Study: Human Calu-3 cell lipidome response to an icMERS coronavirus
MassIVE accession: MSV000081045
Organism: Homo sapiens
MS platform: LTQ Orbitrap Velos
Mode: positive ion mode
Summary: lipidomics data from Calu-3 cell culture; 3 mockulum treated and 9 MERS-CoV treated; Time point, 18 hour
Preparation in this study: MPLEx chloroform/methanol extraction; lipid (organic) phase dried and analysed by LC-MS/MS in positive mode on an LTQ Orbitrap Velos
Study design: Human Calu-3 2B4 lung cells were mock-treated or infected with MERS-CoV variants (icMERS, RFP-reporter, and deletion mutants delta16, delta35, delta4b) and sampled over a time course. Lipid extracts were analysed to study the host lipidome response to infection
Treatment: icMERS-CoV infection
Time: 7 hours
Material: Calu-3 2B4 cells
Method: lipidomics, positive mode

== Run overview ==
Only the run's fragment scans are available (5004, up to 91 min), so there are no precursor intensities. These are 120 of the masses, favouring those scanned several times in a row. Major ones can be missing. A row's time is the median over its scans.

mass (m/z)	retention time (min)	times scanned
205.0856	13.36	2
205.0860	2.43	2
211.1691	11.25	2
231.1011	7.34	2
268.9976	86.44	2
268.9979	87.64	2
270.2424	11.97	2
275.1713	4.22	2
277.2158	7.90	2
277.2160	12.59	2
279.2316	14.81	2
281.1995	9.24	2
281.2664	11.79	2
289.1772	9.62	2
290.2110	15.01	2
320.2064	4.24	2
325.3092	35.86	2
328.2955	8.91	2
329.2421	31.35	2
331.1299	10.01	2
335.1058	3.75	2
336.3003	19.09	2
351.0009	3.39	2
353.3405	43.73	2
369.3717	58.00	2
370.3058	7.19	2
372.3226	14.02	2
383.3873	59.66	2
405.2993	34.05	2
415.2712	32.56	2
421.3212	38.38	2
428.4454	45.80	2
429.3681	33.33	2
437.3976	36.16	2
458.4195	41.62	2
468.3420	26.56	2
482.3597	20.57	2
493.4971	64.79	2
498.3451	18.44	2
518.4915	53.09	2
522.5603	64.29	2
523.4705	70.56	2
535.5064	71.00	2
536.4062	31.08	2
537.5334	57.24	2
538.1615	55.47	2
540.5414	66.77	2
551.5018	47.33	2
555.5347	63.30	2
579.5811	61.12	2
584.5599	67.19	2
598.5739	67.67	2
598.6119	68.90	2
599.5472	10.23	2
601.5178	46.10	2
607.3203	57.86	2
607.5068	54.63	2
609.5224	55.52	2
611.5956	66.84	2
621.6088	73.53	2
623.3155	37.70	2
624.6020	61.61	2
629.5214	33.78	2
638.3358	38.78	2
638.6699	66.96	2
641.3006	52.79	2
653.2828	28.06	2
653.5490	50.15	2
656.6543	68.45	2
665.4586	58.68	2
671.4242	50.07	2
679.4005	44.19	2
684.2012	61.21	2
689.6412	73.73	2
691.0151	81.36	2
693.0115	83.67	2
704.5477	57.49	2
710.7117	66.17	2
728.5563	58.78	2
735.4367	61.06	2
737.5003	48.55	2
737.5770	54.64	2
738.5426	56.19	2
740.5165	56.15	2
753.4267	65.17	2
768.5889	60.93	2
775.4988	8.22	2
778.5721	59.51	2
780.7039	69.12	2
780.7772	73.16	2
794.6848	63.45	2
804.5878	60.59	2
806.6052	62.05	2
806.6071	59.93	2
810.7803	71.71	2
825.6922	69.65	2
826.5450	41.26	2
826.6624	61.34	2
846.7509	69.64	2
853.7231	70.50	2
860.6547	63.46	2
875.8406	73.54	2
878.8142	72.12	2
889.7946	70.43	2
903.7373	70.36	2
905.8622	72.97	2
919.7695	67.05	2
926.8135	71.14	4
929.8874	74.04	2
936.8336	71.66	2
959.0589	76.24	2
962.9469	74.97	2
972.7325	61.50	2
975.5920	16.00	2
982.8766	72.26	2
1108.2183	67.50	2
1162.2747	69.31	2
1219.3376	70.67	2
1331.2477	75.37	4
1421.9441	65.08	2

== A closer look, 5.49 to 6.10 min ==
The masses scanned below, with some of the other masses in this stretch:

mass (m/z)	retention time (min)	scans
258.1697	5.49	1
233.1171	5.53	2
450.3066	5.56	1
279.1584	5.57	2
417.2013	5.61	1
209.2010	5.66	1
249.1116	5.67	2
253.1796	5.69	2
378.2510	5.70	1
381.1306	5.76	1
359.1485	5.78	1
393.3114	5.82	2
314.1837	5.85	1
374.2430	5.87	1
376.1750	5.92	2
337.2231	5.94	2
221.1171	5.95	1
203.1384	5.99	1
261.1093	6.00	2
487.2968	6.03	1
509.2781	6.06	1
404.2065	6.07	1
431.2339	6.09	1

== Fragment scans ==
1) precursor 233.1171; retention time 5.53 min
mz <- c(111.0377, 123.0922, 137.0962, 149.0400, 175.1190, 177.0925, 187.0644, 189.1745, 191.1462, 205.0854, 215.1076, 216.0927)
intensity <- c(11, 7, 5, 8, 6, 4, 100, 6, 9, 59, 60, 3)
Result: Ion formula C14H17O3+; adduct and structure open. A better scan would help confirm this. Estimated probability 0.97.
Peak assignments:
  215.1076: C14H15O2+ loss of H2O
  205.0854: C12H13O3+ loss of C2H4
  137.0962: C9H13O+ loss of C5H4O2

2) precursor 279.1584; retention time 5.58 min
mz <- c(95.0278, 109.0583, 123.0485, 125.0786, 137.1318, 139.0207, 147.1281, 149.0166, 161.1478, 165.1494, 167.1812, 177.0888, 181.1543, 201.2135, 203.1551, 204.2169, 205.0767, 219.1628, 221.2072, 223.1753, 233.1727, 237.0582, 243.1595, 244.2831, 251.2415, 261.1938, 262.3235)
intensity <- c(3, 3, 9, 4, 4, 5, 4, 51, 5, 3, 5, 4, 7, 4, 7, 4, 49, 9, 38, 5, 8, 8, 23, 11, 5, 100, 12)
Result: Ion formula C16H23O4+; adduct and structure open. A better scan would help confirm this. Some main peaks are unassigned, so the spectrum may be mixed.

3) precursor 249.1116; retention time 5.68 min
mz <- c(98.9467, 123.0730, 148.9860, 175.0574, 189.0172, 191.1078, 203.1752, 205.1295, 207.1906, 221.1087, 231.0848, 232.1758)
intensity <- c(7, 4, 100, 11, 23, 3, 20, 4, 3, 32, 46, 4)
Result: Ion formula C14H17O4+; adduct and structure open. A better scan would help confirm this. Some main peaks are unassigned, so the spectrum may be mixed.

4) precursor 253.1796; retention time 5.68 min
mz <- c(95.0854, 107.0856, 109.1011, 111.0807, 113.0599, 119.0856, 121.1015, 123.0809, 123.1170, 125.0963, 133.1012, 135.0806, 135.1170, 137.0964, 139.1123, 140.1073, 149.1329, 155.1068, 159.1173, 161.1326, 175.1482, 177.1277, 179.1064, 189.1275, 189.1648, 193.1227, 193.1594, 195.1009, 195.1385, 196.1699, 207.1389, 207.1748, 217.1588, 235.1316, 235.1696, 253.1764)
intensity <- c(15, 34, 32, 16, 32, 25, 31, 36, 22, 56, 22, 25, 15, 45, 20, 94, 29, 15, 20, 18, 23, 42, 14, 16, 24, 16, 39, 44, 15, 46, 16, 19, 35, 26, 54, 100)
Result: Losses from the precursor: H2O to 235.1696, 2 H2O to 217.1588, C2H4O2 to 193.1594, CH2O2 + H2O to 189.1648. By mass alone: 161.1326 C12H17+, 155.1068 C9H15O2+, 149.1329 C11H17+, 139.1123 C9H15O+, 137.0964 C9H13O+, 135.1170 C10H15+, 135.0806 C9H11O+, 133.1012 C10H13+, 125.0963 C8H13O+, 123.1170 C9H15+, 123.0809 C8H11O+, 121.1015 C9H13+, 119.0856 C9H11+, 113.0599 C6H9O2+, 111.0807 C7H11O+, 109.1011 C8H13+, 107.0856 C8H11+, 95.0854 C7H11+.

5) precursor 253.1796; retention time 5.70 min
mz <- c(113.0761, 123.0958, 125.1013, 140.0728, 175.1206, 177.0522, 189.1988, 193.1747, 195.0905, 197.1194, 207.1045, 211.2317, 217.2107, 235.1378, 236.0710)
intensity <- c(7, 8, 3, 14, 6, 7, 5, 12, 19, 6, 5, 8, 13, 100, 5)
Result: Ion formula C15H25O3+; adduct and structure open. A better scan would help confirm this. Some main peaks are unassigned, so the spectrum may be mixed.

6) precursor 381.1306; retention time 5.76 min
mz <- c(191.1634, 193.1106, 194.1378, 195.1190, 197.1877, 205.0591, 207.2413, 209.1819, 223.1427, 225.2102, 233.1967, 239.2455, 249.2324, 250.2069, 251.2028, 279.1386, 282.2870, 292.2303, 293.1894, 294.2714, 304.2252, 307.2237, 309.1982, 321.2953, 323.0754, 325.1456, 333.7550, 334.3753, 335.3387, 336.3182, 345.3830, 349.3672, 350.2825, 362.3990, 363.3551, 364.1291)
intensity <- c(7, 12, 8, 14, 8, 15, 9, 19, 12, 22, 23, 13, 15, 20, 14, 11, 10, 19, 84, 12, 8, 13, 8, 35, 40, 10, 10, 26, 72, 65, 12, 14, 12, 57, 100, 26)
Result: Best ion formula, uncertain: C20H22NaO6+. A better scan would help confirm this. Some main peaks are unassigned, so the spectrum may be mixed.

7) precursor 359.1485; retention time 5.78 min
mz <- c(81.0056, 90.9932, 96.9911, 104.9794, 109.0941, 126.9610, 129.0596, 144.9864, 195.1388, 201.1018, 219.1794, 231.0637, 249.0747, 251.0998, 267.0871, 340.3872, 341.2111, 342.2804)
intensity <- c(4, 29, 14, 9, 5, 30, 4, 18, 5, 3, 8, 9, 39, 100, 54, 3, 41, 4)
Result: Best ion formula, uncertain: C20H23O6+. A better scan would help confirm this. Some main peaks are unassigned, so the spectrum may be mixed.

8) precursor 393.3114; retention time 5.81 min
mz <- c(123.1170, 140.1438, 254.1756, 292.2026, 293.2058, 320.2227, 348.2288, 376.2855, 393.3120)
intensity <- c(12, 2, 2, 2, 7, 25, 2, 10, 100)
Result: Losses from the precursor: NH3 to 376.2855. Tentative formulas, best first: C23H41N2O3+, score 0.83. The first would be C23H40N2O3 as [M+H]+. Assuming C23H41N2O3+: fragments: 376.2855 C23H38NO3+, 320.2227 C19H30NO3+, 254.1756 C14H24NO3+, 140.1438 C9H18N+, 123.1170 C9H15+.

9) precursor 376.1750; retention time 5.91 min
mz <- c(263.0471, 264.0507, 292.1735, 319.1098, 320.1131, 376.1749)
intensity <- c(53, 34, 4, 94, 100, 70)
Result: Best ion formula, uncertain: C20H26NO6+. A better scan would help confirm this.

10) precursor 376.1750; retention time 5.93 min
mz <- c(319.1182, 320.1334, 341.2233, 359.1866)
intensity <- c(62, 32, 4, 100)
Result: Best ion formula, uncertain: C20H26NO6+. A better scan would help confirm this. Some main peaks are unassigned, so the spectrum may be mixed.

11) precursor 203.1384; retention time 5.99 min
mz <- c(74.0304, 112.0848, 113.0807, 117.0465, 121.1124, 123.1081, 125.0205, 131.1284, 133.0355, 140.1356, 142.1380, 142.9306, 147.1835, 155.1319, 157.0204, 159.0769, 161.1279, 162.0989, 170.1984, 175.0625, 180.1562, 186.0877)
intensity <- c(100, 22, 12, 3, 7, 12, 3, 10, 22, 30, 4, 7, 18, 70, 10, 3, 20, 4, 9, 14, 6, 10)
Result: Best ion formula, uncertain: C9H19N2O3+. A better scan would help confirm this. Some main peaks are unassigned, so the spectrum may be mixed.

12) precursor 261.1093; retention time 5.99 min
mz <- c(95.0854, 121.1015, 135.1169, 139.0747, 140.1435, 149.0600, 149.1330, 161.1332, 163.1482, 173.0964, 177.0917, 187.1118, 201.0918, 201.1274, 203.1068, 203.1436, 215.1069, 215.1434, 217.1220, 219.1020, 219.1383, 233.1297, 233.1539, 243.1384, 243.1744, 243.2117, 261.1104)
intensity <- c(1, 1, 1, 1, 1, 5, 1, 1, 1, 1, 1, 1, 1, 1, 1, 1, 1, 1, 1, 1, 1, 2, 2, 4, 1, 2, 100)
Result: Ion formula C13H18NaO4+; adduct and structure open. Another ion of the same compound would help confirm this.

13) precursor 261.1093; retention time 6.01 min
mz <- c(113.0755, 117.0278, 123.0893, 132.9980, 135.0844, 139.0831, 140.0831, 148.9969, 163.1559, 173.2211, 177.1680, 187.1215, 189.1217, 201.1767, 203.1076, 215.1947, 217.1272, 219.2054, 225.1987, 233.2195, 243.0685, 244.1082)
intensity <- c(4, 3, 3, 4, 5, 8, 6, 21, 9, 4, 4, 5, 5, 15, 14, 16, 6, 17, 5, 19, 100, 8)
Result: Best ion formula, uncertain: C13H18NaO4+. A better scan would help confirm this. Some main peaks are unassigned, so the spectrum may be mixed.

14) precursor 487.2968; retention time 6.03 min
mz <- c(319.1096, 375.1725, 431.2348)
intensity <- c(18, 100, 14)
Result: [M+H]+ of C29H43O4P; best candidate, uncertain: CC(C)(C)c1cc2c(c(C(C)(C)C)c1)OP(=O)(O)Oc1c(cc(C(C)(C)C)cc1C(C)(C)C)C2. Estimated probability 0.54. Likely class: Organic phosphoric acids and derivatives.
Peak assignments:
  431.2348: C25H36O4P+ loss of C4H8
  375.1725: C21H28O4P+ loss of C8H16
  319.1096: C17H20O4P+ loss of C12H24
Ranked candidates for C29H43O4P [M+H]+:
  CC(C)(C)c1cc2c(c(C(C)(C)C)c1)OP(=O)(O)Oc1c(cc(C(C)(C)C)cc1C(C)(C)C)C2: 0.54
  CC(C)(C)c1ccc2c(C(C)(C)C)c1Cc1c(C(C)(C)C)ccc(c1C(C)(C)C)OP(=O)(O)O2: 0.04
  COP1(=O)Oc2c(cc(C(C)(C)C)cc2C(C)(C)C)-c2cc(C(C)(C)C)cc(C(C)(C)C)c2O1: 0.04
  CC(C)(C)c1cc2c(c(C(C)(C)C)c1)Cc1c(cc(C(C)(C)C)cc1C(C)(C)C)OP(=O)(O)O2: 0.04
  something else: 0.34

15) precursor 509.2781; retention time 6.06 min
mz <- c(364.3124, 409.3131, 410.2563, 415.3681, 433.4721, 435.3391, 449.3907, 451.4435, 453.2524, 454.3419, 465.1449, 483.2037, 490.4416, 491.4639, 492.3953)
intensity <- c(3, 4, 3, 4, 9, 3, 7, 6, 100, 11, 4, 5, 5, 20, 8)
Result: Ion C29H43NaO4P+, likely [M+Na]+ of C29H43O4P; structure open. Another ion of the same compound would help confirm this. Estimated probability 0.87.
Peak assignments:
  453.2524: C26H39NaO3P+ loss of C3H4O

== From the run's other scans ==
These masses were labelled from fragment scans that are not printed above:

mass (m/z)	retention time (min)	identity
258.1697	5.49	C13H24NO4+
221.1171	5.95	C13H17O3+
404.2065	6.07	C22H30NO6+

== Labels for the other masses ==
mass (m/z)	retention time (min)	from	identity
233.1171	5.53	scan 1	probably C14H17O3+
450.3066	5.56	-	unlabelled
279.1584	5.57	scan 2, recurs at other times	probably C16H23O4+ (the spectrum may be mixed) (perhaps background, or a peak's tail)
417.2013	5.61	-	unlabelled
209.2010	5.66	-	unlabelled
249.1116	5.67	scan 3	probably C14H17O4+ (the spectrum may be mixed)
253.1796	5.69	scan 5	probably C15H25O3+ (the spectrum may be mixed)
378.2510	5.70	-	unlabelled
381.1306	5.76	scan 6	tentatively C20H22NaO6+ (the spectrum may be mixed)
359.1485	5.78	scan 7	tentatively C20H23O6+ (the spectrum may be mixed)
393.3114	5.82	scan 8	unlabelled
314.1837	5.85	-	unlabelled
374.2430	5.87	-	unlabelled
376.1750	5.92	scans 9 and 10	tentatively C20H26NO6+
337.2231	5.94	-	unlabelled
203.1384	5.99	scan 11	tentatively C9H19N2O3+ (the spectrum may be mixed)
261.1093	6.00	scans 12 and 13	probably C13H18NaO4+
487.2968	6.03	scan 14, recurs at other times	tentatively CC(C)(C)c1cc2c(c(C(C)(C)C)c1)OP(=O)(O)Oc1c(cc(C(C)(C)C)cc1C(C)(C)C)C2, C29H43O4P [M+H]+, usually a lab contaminant (perhaps background, or a peak's tail)
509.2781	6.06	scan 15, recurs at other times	probably C29H43O4P [M+Na]+ (perhaps background, or a peak's tail)
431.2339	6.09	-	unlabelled